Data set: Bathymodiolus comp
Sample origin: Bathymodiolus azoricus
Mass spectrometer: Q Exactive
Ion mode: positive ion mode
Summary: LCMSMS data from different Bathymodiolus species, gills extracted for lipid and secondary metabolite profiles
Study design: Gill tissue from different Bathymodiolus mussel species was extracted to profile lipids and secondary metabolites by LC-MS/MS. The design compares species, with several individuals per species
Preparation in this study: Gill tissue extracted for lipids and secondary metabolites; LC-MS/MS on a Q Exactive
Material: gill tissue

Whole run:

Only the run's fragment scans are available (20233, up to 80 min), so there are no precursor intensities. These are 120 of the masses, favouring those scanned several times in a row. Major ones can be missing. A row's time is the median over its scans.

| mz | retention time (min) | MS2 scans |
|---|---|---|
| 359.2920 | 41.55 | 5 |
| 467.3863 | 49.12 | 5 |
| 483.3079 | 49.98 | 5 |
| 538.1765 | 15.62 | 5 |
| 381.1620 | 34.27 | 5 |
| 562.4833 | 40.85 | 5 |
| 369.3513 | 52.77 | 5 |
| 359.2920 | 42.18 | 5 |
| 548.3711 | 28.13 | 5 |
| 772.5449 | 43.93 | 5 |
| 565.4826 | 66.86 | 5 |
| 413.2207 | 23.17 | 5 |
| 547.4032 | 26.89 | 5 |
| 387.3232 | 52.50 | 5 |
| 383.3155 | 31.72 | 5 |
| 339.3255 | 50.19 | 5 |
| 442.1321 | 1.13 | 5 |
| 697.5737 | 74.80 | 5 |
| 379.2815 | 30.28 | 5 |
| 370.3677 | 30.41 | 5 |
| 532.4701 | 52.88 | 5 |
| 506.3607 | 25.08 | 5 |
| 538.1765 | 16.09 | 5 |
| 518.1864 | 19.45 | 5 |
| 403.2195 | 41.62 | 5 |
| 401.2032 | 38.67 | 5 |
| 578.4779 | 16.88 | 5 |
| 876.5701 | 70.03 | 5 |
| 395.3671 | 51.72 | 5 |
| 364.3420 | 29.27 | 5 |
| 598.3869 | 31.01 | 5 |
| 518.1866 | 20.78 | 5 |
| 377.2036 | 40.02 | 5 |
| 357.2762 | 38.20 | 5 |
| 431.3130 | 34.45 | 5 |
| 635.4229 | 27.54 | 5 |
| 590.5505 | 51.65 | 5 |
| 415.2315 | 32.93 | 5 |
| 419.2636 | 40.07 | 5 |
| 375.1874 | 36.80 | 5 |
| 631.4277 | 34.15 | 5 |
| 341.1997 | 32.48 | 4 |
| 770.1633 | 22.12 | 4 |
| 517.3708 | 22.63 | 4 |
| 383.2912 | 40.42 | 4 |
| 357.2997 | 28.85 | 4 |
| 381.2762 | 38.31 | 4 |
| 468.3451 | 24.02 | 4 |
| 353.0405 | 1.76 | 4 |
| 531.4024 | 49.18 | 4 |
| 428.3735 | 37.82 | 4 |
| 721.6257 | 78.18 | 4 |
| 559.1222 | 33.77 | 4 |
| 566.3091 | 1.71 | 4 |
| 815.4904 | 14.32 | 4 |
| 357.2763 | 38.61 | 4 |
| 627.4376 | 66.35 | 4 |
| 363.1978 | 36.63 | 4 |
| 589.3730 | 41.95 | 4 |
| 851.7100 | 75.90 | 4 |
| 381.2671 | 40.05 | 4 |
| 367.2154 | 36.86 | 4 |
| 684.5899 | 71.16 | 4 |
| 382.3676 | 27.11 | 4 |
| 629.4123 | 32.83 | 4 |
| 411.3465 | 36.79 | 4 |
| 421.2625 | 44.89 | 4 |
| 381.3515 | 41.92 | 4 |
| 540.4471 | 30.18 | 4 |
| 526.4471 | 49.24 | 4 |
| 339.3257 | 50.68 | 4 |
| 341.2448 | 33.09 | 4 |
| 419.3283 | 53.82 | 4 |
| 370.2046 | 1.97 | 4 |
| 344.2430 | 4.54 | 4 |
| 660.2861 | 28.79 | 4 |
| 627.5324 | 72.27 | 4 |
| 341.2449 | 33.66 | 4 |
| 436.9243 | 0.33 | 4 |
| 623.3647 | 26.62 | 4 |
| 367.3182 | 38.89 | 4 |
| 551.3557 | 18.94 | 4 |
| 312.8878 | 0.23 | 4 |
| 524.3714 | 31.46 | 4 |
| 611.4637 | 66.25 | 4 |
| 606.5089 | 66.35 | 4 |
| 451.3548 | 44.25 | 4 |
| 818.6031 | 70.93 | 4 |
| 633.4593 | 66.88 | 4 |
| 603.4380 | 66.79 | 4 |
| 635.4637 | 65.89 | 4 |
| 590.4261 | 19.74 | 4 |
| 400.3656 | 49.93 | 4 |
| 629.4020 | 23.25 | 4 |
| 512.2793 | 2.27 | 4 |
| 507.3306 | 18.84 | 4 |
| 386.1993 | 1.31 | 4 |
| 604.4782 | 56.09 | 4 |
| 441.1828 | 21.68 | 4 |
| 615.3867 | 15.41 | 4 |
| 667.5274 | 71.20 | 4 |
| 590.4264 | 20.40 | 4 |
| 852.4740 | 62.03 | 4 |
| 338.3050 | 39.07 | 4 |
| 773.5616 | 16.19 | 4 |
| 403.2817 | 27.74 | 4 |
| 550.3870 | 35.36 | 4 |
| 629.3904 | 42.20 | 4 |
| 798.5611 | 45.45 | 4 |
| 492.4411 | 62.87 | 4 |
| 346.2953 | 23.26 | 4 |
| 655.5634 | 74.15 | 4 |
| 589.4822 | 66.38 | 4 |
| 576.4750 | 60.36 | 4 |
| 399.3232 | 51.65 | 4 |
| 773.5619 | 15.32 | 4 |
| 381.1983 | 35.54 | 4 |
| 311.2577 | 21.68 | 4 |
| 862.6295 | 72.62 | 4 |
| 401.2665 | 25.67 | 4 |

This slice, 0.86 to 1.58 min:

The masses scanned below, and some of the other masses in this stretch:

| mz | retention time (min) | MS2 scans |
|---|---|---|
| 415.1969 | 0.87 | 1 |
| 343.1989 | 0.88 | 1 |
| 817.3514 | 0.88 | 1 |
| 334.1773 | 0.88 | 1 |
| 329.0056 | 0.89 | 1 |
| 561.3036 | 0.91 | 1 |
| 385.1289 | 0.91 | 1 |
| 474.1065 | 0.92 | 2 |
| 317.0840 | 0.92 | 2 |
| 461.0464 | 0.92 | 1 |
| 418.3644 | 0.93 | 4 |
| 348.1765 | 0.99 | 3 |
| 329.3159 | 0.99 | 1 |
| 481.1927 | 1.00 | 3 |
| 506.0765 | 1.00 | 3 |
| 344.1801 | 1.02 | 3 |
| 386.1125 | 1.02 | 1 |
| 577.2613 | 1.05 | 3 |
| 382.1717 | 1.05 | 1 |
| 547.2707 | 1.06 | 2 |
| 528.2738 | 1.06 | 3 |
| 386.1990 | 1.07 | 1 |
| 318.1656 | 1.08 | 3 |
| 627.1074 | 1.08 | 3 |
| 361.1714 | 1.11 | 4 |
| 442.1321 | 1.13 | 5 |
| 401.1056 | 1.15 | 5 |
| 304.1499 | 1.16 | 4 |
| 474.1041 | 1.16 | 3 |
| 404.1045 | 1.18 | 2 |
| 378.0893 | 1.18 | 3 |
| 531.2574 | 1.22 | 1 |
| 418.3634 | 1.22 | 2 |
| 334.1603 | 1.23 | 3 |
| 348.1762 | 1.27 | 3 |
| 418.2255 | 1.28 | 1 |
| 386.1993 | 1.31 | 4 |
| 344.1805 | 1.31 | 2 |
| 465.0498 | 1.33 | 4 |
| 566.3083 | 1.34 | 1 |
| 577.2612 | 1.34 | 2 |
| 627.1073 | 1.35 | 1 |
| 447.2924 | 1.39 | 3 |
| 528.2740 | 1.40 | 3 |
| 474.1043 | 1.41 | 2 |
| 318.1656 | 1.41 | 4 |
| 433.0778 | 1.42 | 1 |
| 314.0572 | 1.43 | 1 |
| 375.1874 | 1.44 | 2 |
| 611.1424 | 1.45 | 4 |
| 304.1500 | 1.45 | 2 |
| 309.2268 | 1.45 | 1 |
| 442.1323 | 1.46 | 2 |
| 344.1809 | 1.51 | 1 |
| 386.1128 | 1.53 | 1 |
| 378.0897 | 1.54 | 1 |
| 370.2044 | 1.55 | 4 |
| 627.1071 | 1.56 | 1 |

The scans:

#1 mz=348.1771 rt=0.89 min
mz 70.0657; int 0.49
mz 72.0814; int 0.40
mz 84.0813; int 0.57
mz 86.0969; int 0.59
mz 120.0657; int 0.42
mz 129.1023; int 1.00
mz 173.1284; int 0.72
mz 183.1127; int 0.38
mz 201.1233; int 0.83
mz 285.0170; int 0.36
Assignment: Ion C14H26N3O7+, likely [M+H]+ of C14H25N3O7; structure open.
Peaks: m/z 70.0657 C4H8N+ | m/z 72.0814 C4H10N+ | m/z 84.0813 C5H10N+ | m/z 86.0969 C5H12N+ | m/z 120.0657 C4H10NO3+ | m/z 129.1023 C6H13N2O+ | m/z 173.1284 C8H17N2O2+ loss of C6H9NO5 | m/z 183.1127 C9H15N2O2+ loss of C5H11NO5 | m/z 201.1233 C9H17N2O3+ loss of C5H9NO4

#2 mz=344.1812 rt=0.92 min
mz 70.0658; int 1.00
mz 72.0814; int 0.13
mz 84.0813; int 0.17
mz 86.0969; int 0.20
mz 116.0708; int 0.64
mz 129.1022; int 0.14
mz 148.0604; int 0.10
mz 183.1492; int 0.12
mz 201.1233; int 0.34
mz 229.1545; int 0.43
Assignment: Ion C15H26N3O6+, likely [M+H]+ of C15H25N3O6; structure open.
Peaks: m/z 70.0658 C4H8N+ | m/z 72.0814 C4H10N+ | m/z 84.0813 C5H10N+ | m/z 86.0969 C5H12N+ | m/z 116.0708 C5H10NO2+ | m/z 129.1022 C6H13N2O+ | m/z 148.0604 C5H10NO4+ loss of C10H16N2O2 | m/z 183.1492 C10H19N2O+ loss of C5H7NO5 | m/z 201.1233 C9H17N2O3+ loss of C6H9NO3 | m/z 229.1545 C11H21N2O3+ loss of C4H5NO3

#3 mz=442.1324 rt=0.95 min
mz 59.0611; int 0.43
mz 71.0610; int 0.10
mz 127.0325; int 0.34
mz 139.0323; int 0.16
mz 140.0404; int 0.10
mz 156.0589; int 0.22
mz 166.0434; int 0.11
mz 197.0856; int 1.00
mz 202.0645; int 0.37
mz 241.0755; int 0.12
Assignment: Ion formula C16H24N7O4S2+; adduct and structure open. This ion alone may not settle the call.
Peaks: m/z 59.0611 C2H7N2+ | m/z 71.0610 C3H7N2+ | m/z 127.0325 C5H7N2S+ | m/z 139.0323 C6H7N2S+ | m/z 140.0404 C6H8N2S+• | m/z 156.0589 C6H10N3S+ | m/z 166.0434 C7H8N3S+ | m/z 202.0645 C7H12N3O2S+ | m/z 241.0755 C9H13N4O2S+

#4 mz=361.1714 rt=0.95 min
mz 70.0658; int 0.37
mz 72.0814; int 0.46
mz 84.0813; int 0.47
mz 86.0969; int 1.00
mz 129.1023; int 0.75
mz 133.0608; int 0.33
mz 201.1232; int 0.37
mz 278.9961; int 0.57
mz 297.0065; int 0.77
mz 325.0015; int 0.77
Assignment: Ion C14H25N4O7+, likely [M+H]+ of C14H24N4O7; structure open.
Peaks: m/z 70.0658 C4H8N+ | m/z 72.0814 C4H10N+ | m/z 84.0813 C5H10N+ | m/z 86.0969 C5H12N+ | m/z 129.1023 C6H13N2O+ | m/z 133.0608 C4H9N2O3+ | m/z 201.1232 C9H17N2O3+ loss of C5H8N2O4

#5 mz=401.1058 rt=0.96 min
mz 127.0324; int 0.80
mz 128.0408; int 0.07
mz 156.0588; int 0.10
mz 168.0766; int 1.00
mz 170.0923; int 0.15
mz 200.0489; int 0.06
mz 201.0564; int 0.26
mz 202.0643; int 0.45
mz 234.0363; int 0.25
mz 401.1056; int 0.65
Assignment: Ion C14H21N6O4S2+, likely [M+H]+ of C14H20N6O4S2; structure open. Class: Carboxylic acids and derivatives.
Structure candidates for C14H20N6O4S2 [M+H]+, most likely first: 0.44 ovothiol A disulfide, Cn1cnc(SSc2ncn(C)c2CC(N)C(=O)O)c1CC(N)C(=O)O | 0.14 Cn1cnc(CC(N)C(=O)O)c1SSc1c(CC(N)C(=O)O)ncn1C | 0.42 none of these
Peaks: m/z 127.0324 C5H7N2S+ | m/z 156.0588 C6H10N3S+ | m/z 168.0766 C7H10N3O2+ | m/z 170.0923 C7H12N3O2+ | m/z 200.0489 C7H10N3O2S+ | m/z 202.0643 C7H12N3O2S+ loss of C7H9N3O2S | m/z 401.1056 C14H21N6O4S2+ precursor

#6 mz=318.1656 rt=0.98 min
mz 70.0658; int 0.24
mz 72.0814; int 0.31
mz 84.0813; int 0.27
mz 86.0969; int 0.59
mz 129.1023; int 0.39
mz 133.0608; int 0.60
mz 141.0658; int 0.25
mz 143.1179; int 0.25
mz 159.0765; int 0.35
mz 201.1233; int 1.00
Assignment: Ion C13H24N3O6+, likely [M+H]+ of C13H23N3O6; structure open.
Peaks: m/z 70.0658 C4H8N+ | m/z 72.0814 C4H10N+ | m/z 84.0813 C5H10N+ | m/z 86.0969 C5H12N+ | m/z 129.1023 C6H13N2O+ loss of C7H11NO5 | m/z 133.0608 C4H9N2O3+ loss of C9H15NO3 | m/z 141.0658 C6H9N2O2+ loss of C7H15NO4 | m/z 143.1179 C7H15N2O+ loss of C6H9NO5 | m/z 159.0765 C6H11N2O3+ loss of C7H13NO3 | m/z 201.1233 C9H17N2O3+ loss of C4H7NO3

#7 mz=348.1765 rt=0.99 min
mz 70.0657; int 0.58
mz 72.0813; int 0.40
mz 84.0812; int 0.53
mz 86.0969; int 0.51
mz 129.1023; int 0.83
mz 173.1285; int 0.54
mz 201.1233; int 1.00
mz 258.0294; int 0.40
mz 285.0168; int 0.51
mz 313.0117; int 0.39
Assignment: Ion C14H26N3O7+, likely [M+H]+ of C14H25N3O7; structure open. Class: Polypeptides.
Peaks: m/z 70.0657 C4H8N+ | m/z 72.0813 C4H10N+ | m/z 84.0812 C5H10N+ | m/z 86.0969 C5H12N+ | m/z 129.1023 C6H13N2O+ | m/z 173.1285 C8H17N2O2+ loss of C6H9NO5 | m/z 201.1233 C9H17N2O3+ loss of C5H9NO4

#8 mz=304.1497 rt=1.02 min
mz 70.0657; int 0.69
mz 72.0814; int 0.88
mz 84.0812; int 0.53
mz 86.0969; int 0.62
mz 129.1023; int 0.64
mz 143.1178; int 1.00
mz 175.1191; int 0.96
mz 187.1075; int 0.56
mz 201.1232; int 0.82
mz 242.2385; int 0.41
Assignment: Ion C12H22N3O6+, likely [M+H]+ of C12H21N3O6; structure open.
Peaks: m/z 70.0657 C4H8N+ | m/z 72.0814 C4H10N+ | m/z 84.0812 C5H10N+ | m/z 86.0969 C5H12N+ | m/z 129.1023 C6H13N2O+ loss of C6H9NO5 | m/z 143.1178 C7H15N2O+ loss of C5H7NO5 | m/z 187.1075 C8H15N2O3+ loss of C4H7NO3 | m/z 201.1232 C9H17N2O3+ loss of C3H5NO3

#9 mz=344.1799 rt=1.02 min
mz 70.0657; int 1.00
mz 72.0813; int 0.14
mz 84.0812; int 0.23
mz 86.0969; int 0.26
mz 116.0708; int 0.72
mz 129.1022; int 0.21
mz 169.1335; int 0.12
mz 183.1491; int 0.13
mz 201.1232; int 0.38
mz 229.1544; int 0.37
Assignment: Ion C15H26N3O6+, likely [M+H]+ of C15H25N3O6; structure open.
Peaks: m/z 70.0657 C4H8N+ | m/z 72.0813 C4H10N+ | m/z 84.0812 C5H10N+ | m/z 86.0969 C5H12N+ | m/z 116.0708 C5H10NO2+ | m/z 129.1022 C6H13N2O+ | m/z 169.1335 C9H17N2O+ loss of C6H9NO5 | m/z 183.1491 C10H19N2O+ loss of C5H7NO5 | m/z 201.1232 C9H17N2O3+ loss of C6H9NO3 | m/z 229.1544 C11H21N2O3+ loss of C4H5NO3

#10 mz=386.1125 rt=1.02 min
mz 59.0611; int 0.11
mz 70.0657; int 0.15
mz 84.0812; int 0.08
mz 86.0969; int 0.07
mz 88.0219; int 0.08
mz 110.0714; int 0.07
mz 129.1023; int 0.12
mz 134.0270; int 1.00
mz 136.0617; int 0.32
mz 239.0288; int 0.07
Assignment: Tentatively NC(CCSCC1OC(n2cnc3c(O)ncnc32)C(O)C1O)C(=O)O or a related isomer (C14H19N5O6S, [M+H]+).
Structure candidates for C14H19N5O6S [M+H]+, most likely first: 0.42 NC(CCSCC1OC(n2cnc3c(O)ncnc32)C(O)C1O)C(=O)O | 0.58 none of these
Peaks: m/z 59.0611 C2H7N2+ | m/z 70.0657 C4H8N+ | m/z 84.0812 C5H10N+ | m/z 86.0969 C5H12N+ | m/z 88.0219 C3H6NS+ | m/z 110.0714 C5H8N3+ | m/z 129.1023 C6H13N2O+ | m/z 134.0270 C4H8NO2S+ | m/z 239.0288 C13H7N2OS+

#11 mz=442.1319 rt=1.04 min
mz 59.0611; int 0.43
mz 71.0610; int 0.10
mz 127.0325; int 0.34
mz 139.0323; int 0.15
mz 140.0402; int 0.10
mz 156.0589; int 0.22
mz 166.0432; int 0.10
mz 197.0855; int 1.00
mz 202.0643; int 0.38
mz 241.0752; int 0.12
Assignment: Ion formula C16H24N7O4S2+; adduct and structure open. This ion alone may not settle the call.
Peaks: m/z 59.0611 C2H7N2+ | m/z 71.0610 C3H7N2+ | m/z 127.0325 C5H7N2S+ | m/z 139.0323 C6H7N2S+ | m/z 156.0589 C6H10N3S+ | m/z 166.0432 C7H8N3S+ | m/z 202.0643 C7H12N3O2S+ | m/z 241.0752 C9H13N4O2S+

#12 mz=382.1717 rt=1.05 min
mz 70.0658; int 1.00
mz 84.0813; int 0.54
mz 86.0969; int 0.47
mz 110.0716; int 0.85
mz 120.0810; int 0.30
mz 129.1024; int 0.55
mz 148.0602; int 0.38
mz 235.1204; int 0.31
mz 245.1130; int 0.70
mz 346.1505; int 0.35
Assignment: Ion formula probably C16H24N5O6+.
Structure candidates for C16H23N5O6 [M+H]+, most likely first: 0.21 NC(Cc1cnc[nH]1)C(=O)N1CCCC1C(=O)NC(CCC(=O)O)C(=O)O | 0.07 NC(CCC(=O)O)C(=O)N1CCCC1C(=O)NC(Cc1cnc[nH]1)C(=O)O | 0.06 O=C(O)CCC(NC(=O)C(Cc1cnc[nH]1)NC(=O)C1CCCN1)C(=O)O | 0.03 NC(CCC(=O)O)C(=O)NC(Cc1cnc[nH]1)C(=O)N1CCCC1C(=O)O | 0.63 none of these
Peaks: m/z 70.0658 C4H8N+ | m/z 84.0813 C5H10N+ | m/z 86.0969 C5H12N+ | m/z 110.0716 C5H8N3+ | m/z 120.0810 C8H10N+ | m/z 129.1024 C6H13N2O+ | m/z 148.0602 C5H10NO4+ | m/z 235.1204 C11H15N4O2+ loss of C5H9NO4 | m/z 245.1130 C10H17N2O5+ loss of C6H7N3O

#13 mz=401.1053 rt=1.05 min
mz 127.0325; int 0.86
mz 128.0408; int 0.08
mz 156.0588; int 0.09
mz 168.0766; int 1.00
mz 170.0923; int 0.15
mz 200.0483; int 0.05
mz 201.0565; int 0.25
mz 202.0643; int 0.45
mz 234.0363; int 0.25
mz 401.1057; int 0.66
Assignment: Ion C14H21N6O4S2+, likely [M+H]+ of C14H20N6O4S2; structure open. Class: Carboxylic acids and derivatives.
Structure candidates for C14H20N6O4S2 [M+H]+, most likely first: 0.44 ovothiol A disulfide, Cn1cnc(SSc2ncn(C)c2CC(N)C(=O)O)c1CC(N)C(=O)O | 0.14 Cn1cnc(CC(N)C(=O)O)c1SSc1c(CC(N)C(=O)O)ncn1C | 0.42 none of these
Peaks: m/z 127.0325 C5H7N2S+ | m/z 156.0588 C6H10N3S+ | m/z 168.0766 C7H10N3O2+ | m/z 170.0923 C7H12N3O2+ | m/z 202.0643 C7H12N3O2S+ loss of C7H9N3O2S | m/z 234.0363 C7H12N3O2S2+ loss of C7H9N3O2 | m/z 401.1057 C14H21N6O4S2+ precursor

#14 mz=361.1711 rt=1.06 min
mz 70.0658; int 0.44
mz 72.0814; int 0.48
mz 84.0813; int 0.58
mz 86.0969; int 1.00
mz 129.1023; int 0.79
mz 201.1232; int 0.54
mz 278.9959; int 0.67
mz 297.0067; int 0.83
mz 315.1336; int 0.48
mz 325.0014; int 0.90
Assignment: Ion C14H25N4O7+, likely [M+H]+ of C14H24N4O7; structure open. Class: Polypeptides.
Peaks: m/z 70.0658 C4H8N+ | m/z 72.0814 C4H10N+ | m/z 84.0813 C5H10N+ | m/z 86.0969 C5H12N+ | m/z 129.1023 C6H13N2O+ | m/z 201.1232 C9H17N2O3+ loss of C5H8N2O4

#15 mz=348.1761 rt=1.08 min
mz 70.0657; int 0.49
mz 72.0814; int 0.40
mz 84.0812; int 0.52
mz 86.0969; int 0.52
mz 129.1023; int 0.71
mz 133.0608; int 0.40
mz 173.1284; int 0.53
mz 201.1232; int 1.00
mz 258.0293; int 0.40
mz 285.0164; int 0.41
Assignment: Ion C14H26N3O7+, likely [M+H]+ of C14H25N3O7; structure open. Class: Polypeptides.
Peaks: m/z 70.0657 C4H8N+ | m/z 72.0814 C4H10N+ | m/z 84.0812 C5H10N+ | m/z 86.0969 C5H12N+ | m/z 129.1023 C6H13N2O+ | m/z 133.0608 C4H9N2O3+ | m/z 173.1284 C8H17N2O2+ loss of C6H9NO5 | m/z 201.1232 C9H17N2O3+ loss of C5H9NO4

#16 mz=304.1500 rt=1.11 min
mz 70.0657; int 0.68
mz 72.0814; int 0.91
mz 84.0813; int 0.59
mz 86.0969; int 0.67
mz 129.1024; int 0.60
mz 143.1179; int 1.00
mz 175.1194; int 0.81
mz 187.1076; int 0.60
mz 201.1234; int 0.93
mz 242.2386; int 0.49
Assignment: Ion C12H22N3O6+, likely [M+H]+ of C12H21N3O6; structure open.
Peaks: m/z 70.0657 C4H8N+ | m/z 72.0814 C4H10N+ | m/z 84.0813 C5H10N+ | m/z 86.0969 C5H12N+ | m/z 129.1024 C6H13N2O+ loss of C6H9NO5 | m/z 143.1179 C7H15N2O+ loss of C5H7NO5 | m/z 187.1076 C8H15N2O3+ loss of C4H7NO3 | m/z 201.1234 C9H17N2O3+ loss of C3H5NO3

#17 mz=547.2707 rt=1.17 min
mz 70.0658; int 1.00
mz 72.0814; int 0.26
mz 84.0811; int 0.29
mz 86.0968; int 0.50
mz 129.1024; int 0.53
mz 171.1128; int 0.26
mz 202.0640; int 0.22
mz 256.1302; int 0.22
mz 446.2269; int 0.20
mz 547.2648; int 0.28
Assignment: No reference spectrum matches. No formula scored well. Low-mass fragments fit 129.1024 C6H13N2O+, 86.0968 C5H12N+, 84.0811 C5H10N+, 72.0814 C4H10N+, 70.0658 C4H8N+. Often a marker: 84.0811 (lysine or pipecolate immonium), 70.0658 (proline immonium); isomers are possible.

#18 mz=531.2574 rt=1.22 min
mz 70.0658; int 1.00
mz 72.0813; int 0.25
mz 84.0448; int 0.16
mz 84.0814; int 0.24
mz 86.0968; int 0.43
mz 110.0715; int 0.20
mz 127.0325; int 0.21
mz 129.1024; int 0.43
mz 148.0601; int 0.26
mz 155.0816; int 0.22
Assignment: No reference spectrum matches. No formula scored well. Low-mass fragments fit 155.0816 C7H11N2O2+, 129.1024 C6H13N2O+, 110.0715 C5H8N3+, 86.0968 C5H12N+, 84.0814 C5H10N+, 84.0448 C4H6NO+, 72.0813 C4H10N+, 70.0658 C4H8N+. Often a marker: 110.0715 (histidine immonium), 86.0968 (leucine or isoleucine immonium), 84.0814 (lysine or pipecolate immonium); isomers are possible.

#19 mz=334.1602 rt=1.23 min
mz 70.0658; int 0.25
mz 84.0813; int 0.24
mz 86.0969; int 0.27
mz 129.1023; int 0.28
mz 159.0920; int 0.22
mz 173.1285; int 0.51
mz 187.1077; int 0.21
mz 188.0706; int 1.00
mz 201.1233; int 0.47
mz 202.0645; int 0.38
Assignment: Ion C13H24N3O7+, likely [M+H]+ of C13H23N3O7; structure open. Class: Polypeptides.
Peaks: m/z 70.0658 C4H8N+ | m/z 84.0813 C5H10N+ | m/z 86.0969 C5H12N+ | m/z 129.1023 C6H13N2O+ | m/z 159.0920 C10H11N2+ | m/z 173.1285 C8H17N2O2+ loss of C5H7NO5 | m/z 187.1077 C8H15N2O3+ loss of C5H9NO4 | m/z 188.0706 C11H10NO2+ | m/z 201.1233 C9H17N2O3+ loss of C4H7NO4

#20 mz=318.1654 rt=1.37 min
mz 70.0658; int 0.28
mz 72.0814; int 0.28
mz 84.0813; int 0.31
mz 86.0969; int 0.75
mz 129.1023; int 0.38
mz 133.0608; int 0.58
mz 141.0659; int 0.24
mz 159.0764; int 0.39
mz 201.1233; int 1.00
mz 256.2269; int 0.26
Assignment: Ion formula probably C13H24N3O6+.
Structure candidates for C13H23N3O6 [M+H]+, most likely first: 0.21 Leu-Asp-Ala, CC(C)CC(N)C(=O)NC(CC(=O)O)C(=O)NC(C)C(=O)O | 0.10 Ile-Asp-Ala, CCC(C)C(N)C(=O)NC(CC(=O)O)C(=O)NC(C)C(=O)O | 0.04 Ala-Asp-Ile, CCC(C)C(NC(=O)C(CC(=O)O)NC(=O)C(C)N)C(=O)O | 0.04 Gly-Glu-Leu, CC(C)CC(NC(=O)C(CCC(=O)O)NC(=O)CN)C(=O)O | 0.03 Ala-Asp-Leu, CC(C)CC(NC(=O)C(CC(=O)O)NC(=O)C(C)N)C(=O)O | 0.58 none of these
Peaks: m/z 70.0658 C4H8N+ | m/z 72.0814 C4H10N+ | m/z 84.0813 C5H10N+ | m/z 86.0969 C5H12N+ | m/z 129.1023 C6H13N2O+ loss of C7H11NO5 | m/z 133.0608 C4H9N2O3+ loss of C9H15NO3 | m/z 141.0659 C6H9N2O2+ loss of C7H15NO4 | m/z 159.0764 C6H11N2O3+ loss of C7H13NO3 | m/z 201.1233 C9H17N2O3+ loss of C4H7NO3

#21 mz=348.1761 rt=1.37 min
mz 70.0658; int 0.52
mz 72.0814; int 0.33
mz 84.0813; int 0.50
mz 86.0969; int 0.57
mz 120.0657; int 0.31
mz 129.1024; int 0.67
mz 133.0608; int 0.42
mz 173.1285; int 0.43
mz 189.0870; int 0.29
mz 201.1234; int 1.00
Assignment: Ion C14H26N3O7+, likely [M+H]+ of C14H25N3O7; structure open. Class: Polypeptides.
Peaks: m/z 70.0658 C4H8N+ | m/z 72.0814 C4H10N+ | m/z 84.0813 C5H10N+ | m/z 86.0969 C5H12N+ | m/z 120.0657 C4H10NO3+ | m/z 129.1024 C6H13N2O+ | m/z 133.0608 C4H9N2O3+ | m/z 173.1285 C8H17N2O2+ loss of C6H9NO5 | m/z 189.0870 C7H13N2O4+ loss of C7H13NO3 | m/z 201.1234 C9H17N2O3+ loss of C5H9NO4

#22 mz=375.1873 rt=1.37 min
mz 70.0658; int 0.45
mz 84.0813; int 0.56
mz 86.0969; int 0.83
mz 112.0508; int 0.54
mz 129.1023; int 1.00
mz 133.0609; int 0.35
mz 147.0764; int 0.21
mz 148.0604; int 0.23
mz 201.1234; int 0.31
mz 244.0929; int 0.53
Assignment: Ion C15H27N4O7+, likely [M+H]+ of C15H26N4O7; structure open. Class: Polypeptides.
Peaks: m/z 70.0658 C4H8N+ | m/z 84.0813 C5H10N+ | m/z 86.0969 C5H12N+ | m/z 112.0508 C4H6N3O+ | m/z 129.1023 C6H13N2O+ | m/z 133.0609 C4H9N2O3+ | m/z 147.0764 C5H11N2O3+ | m/z 148.0604 C5H10NO4+ | m/z 201.1234 C9H17N2O3+ loss of C6H10N2O4 | m/z 244.0929 C9H14N3O5+ loss of C6H13NO2

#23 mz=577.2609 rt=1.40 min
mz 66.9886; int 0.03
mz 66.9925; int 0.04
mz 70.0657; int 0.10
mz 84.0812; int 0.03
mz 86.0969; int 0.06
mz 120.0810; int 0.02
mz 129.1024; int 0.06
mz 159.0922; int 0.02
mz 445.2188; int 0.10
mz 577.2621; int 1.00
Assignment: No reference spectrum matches. No formula scored well. Neutral losses: C5H8O4 to 445.2188. Low-mass fragments fit 159.0922 C10H11N2+, 129.1024 C6H13N2O+, 120.0810 C8H10N+, 86.0969 C5H12N+, 84.0812 C5H10N+, 70.0657 C4H8N+. Often a marker: 159.0922 (tryptophan immonium), 120.0810 (phenylalanine immonium), 84.0812 (lysine or pipecolate immonium); isomers are possible.

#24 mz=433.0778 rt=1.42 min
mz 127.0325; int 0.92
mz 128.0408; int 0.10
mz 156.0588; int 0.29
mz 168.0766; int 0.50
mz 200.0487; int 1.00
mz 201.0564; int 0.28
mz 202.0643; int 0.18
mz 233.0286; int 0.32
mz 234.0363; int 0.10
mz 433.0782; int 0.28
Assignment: Ion C14H21N6O4S3+, likely [M+H]+ of C14H20N6O4S3; structure open.
Structure candidates for C14H20N6O4S3 [M+H]+, most likely first: 0.19 Cn1cnc(SSSc2ncn(C)c2CC(N)C(=O)O)c1CC(N)C(=O)O (in silico) | 0.81 none of these
Peaks: m/z 127.0325 C5H7N2S+ | m/z 156.0588 C6H10N3S+ | m/z 168.0766 C7H10N3O2+ | m/z 200.0487 C7H10N3O2S+ | m/z 202.0643 C7H12N3O2S+ | m/z 234.0363 C7H12N3O2S2+ loss of C7H9N3O2S | m/z 433.0782 C14H21N6O4S3+ precursor

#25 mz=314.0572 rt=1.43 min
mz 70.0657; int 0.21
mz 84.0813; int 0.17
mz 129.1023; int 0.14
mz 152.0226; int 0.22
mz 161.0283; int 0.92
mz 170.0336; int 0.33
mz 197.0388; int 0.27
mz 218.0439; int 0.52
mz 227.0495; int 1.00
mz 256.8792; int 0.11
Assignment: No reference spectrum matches. No formula scored well. Low-mass fragments fit 84.0813 C5H10N+, 70.0657 C4H8N+. Often a marker: 84.0813 (lysine or pipecolate immonium), 70.0657 (proline immonium); isomers are possible.

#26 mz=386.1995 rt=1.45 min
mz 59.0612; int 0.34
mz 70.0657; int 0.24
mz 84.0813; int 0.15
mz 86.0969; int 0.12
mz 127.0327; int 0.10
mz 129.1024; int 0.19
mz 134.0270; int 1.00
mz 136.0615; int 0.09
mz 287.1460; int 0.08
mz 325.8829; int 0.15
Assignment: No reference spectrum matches. No formula scored well. Low-mass fragments fit 129.1024 C6H13N2O+, 86.0969 C5H12N+, 84.0813 C5H10N+, 70.0657 C4H8N+. Often a marker: 84.0813 (lysine or pipecolate immonium), 70.0657 (proline immonium); isomers are possible.

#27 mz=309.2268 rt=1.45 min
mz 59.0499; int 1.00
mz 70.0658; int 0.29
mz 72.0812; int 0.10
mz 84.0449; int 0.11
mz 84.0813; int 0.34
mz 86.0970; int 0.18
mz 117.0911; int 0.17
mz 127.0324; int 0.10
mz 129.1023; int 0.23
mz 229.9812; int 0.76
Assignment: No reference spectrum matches. No formula scored well. Low-mass fragments fit 129.1023 C6H13N2O+, 117.0911 C6H13O2+, 86.0970 C5H12N+, 84.0813 C5H10N+, 84.0449 C4H6NO+, 72.0812 C4H10N+, 70.0658 C4H8N+. Often a marker: 86.0970 (leucine or isoleucine immonium), 84.0813 (lysine or pipecolate immonium), 70.0658 (proline immonium); isomers are possible.

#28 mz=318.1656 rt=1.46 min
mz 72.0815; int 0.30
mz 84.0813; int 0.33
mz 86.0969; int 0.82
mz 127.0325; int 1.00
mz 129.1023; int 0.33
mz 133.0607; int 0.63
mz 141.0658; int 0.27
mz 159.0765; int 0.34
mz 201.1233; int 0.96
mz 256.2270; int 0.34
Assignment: Ion formula probably C13H24N3O6+.
Structure candidates for C13H23N3O6 [M+H]+, most likely first: 0.14 Leu-Asp-Ala, CC(C)CC(N)C(=O)NC(CC(=O)O)C(=O)NC(C)C(=O)O | 0.08 Ile-Asp-Ala, CCC(C)C(N)C(=O)NC(CC(=O)O)C(=O)NC(C)C(=O)O | 0.04 Gly-Glu-Leu, CC(C)CC(NC(=O)C(CCC(=O)O)NC(=O)CN)C(=O)O | 0.74 none of these
Peaks: m/z 72.0815 C4H10N+ | m/z 84.0813 C5H10N+ | m/z 86.0969 C5H12N+ | m/z 129.1023 C6H13N2O+ loss of C7H11NO5 | m/z 133.0607 C4H9N2O3+ loss of C9H15NO3 | m/z 141.0658 C6H9N2O2+ loss of C7H15NO4 | m/z 159.0765 C6H11N2O3+ loss of C7H13NO3 | m/z 201.1233 C9H17N2O3+ loss of C4H7NO3

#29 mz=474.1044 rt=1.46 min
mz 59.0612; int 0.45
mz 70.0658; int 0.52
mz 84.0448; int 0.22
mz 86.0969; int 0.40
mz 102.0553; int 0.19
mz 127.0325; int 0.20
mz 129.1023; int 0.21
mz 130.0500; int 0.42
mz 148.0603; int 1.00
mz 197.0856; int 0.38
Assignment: Ion formula probably C16H24N7O4S3+. This ion alone may not settle the call.
Peaks: m/z 59.0612 C2H7N2+ | m/z 70.0658 C4H8N+ | m/z 84.0448 C4H6NO+ | m/z 86.0969 C5H12N+ | m/z 102.0553 C4H8NO2+ | m/z 127.0325 C5H7N2S+ | m/z 129.1023 C6H13N2O+ | m/z 130.0500 C5H8NO3+ | m/z 148.0603 C5H10NO4+

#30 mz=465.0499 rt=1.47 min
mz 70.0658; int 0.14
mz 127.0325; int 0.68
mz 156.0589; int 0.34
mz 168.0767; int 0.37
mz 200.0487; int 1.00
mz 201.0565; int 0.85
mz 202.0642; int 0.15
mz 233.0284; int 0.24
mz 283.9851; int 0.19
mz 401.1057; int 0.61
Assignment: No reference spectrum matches. No formula scored well. Low-mass fragments fit 168.0767 C7H10N3O2+, 70.0658 C4H8N+.

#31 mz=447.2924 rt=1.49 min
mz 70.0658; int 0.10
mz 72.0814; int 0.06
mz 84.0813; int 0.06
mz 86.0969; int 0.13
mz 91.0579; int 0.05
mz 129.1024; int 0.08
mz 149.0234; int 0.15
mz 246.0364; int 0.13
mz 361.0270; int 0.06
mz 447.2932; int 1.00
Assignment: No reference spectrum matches. No formula scored well. Low-mass fragments fit 129.1024 C6H13N2O+, 86.0969 C5H12N+, 84.0813 C5H10N+, 72.0814 C4H10N+, 70.0658 C4H8N+. Often a marker: 86.0969 (leucine or isoleucine immonium), 84.0813 (lysine or pipecolate immonium), 70.0658 (proline immonium); isomers are possible.

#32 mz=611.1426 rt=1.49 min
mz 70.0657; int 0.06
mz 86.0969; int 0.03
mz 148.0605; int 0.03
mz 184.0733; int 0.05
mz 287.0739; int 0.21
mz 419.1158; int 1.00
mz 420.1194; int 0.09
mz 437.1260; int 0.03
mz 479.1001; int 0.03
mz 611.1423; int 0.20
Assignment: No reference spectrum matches. Candidate ion formulas, none certain: C34H24N2NaO8+, score 0.12. Low-mass fragments fit 70.0657 C4H8N+.

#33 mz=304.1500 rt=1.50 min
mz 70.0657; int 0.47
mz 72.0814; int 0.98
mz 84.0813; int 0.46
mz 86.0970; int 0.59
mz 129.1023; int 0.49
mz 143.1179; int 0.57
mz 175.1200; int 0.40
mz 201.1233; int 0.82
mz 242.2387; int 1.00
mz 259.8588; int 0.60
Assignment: Ion C12H22N3O6+, likely [M+H]+ of C12H21N3O6; structure open.
Peaks: m/z 70.0657 C4H8N+ | m/z 72.0814 C4H10N+ | m/z 84.0813 C5H10N+ | m/z 86.0970 C5H12N+ | m/z 129.1023 C6H13N2O+ loss of C6H9NO5 | m/z 143.1179 C7H15N2O+ loss of C5H7NO5 | m/z 201.1233 C9H17N2O3+ loss of C3H5NO3

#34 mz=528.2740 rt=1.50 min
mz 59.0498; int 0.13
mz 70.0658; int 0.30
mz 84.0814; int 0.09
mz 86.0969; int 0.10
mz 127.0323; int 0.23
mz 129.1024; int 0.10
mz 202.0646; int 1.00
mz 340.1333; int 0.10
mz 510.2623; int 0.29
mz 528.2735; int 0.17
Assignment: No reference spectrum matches. Candidate ion formulas, none certain: C25H42N3O7S+, score 0.77. The first would be C25H41N3O7S as [M+H]+. Assuming C25H42N3O7S+: assigned product ions: 340.1333 C15H22N3O4S+, 202.0646 C7H12N3O2S+, 129.1024 C6H13N2O+, 127.0323 C5H7N2S+, 86.0969 C5H12N+, 84.0814 C5H10N+, 70.0658 C4H8N+, 59.0498 C3H7O+.

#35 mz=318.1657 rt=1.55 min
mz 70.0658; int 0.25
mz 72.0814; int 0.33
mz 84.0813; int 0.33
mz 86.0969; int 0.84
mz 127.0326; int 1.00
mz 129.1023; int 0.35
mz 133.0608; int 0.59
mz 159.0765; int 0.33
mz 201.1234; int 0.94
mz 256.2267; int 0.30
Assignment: Ion C13H24N3O6+, likely [M+H]+ of C13H23N3O6; structure open.
Peaks: m/z 70.0658 C4H8N+ | m/z 72.0814 C4H10N+ | m/z 84.0813 C5H10N+ | m/z 86.0969 C5H12N+ | m/z 129.1023 C6H13N2O+ loss of C7H11NO5 | m/z 133.0608 C4H9N2O3+ loss of C9H15NO3 | m/z 159.0765 C6H11N2O3+ loss of C7H13NO3 | m/z 201.1234 C9H17N2O3+ loss of C4H7NO3

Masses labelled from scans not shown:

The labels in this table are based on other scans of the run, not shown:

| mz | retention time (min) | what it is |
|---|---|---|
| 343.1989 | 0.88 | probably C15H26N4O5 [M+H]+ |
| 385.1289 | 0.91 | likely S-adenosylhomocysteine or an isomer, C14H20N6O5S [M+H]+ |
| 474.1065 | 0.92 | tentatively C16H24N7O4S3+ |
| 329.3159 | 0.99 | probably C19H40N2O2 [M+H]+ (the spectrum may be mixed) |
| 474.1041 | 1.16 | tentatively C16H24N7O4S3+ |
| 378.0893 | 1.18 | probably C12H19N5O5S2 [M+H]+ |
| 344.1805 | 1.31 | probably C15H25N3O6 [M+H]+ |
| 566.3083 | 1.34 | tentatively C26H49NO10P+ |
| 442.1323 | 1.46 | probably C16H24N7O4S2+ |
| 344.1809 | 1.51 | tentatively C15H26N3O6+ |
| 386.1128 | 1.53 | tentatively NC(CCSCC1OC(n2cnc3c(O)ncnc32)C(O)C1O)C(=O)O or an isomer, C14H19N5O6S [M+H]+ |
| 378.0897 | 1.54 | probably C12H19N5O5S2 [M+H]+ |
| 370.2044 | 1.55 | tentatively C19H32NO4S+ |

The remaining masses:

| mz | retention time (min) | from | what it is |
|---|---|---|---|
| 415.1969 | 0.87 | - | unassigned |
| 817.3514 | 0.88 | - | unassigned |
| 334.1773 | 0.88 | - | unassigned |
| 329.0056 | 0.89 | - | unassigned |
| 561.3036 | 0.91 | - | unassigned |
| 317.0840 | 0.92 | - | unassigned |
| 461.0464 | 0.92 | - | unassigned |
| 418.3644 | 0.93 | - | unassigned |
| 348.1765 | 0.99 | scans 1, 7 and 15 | probably C14H25N3O7 [M+H]+ |
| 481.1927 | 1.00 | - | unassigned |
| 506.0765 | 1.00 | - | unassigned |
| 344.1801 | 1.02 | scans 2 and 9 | probably C15H25N3O6 [M+H]+ |
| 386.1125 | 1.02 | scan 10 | tentatively NC(CCSCC1OC(n2cnc3c(O)ncnc32)C(O)C1O)C(=O)O or an isomer, C14H19N5O6S [M+H]+ |
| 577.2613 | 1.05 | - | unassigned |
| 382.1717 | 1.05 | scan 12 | tentatively C16H24N5O6+ |
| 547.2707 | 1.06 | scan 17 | unassigned |
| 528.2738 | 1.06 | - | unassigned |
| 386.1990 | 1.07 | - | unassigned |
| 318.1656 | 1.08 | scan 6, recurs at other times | probably C13H23N3O6 [M+H]+ (perhaps background, or a peak's tail) |
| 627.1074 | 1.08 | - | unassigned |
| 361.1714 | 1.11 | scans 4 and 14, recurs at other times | probably C14H24N4O7 [M+H]+ (perhaps background, or a peak's tail) |
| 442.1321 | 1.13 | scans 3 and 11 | probably C16H24N7O4S2+ |
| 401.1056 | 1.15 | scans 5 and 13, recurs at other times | probably C14H20N6O4S2 [M+H]+ (perhaps background, or a peak's tail) |
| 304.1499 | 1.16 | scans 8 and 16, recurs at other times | probably C12H21N3O6 [M+H]+ (perhaps background, or a peak's tail) |
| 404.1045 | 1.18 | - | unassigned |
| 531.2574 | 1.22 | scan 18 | unassigned |
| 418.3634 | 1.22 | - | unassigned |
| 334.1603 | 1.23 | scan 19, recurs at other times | probably C13H23N3O7 [M+H]+ (perhaps background, or a peak's tail) |
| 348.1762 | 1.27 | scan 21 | probably C14H25N3O7 [M+H]+ |
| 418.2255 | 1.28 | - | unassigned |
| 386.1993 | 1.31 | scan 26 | unassigned |
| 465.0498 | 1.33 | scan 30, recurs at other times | unassigned (perhaps background, or a peak's tail) |
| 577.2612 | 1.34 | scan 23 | unassigned |
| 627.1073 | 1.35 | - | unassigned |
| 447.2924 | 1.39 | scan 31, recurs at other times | unassigned (perhaps background, or a peak's tail) |
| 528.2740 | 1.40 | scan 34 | unassigned |
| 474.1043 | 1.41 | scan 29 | tentatively C16H24N7O4S3+ |
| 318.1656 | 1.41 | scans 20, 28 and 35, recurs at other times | probably C13H23N3O6 [M+H]+ (perhaps background, or a peak's tail) |
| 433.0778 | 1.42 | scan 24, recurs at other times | probably C14H20N6O4S3 [M+H]+ (perhaps background, or a peak's tail) |
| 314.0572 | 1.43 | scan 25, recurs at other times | unassigned (perhaps background, or a peak's tail) |
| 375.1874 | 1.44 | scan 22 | probably C15H26N4O7 [M+H]+ |
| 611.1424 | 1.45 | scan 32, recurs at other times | unassigned (perhaps background, or a peak's tail) |
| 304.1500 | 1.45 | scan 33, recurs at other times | probably C12H21N3O6 [M+H]+ (perhaps background, or a peak's tail) |
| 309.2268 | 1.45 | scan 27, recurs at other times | unassigned (perhaps background, or a peak's tail) |
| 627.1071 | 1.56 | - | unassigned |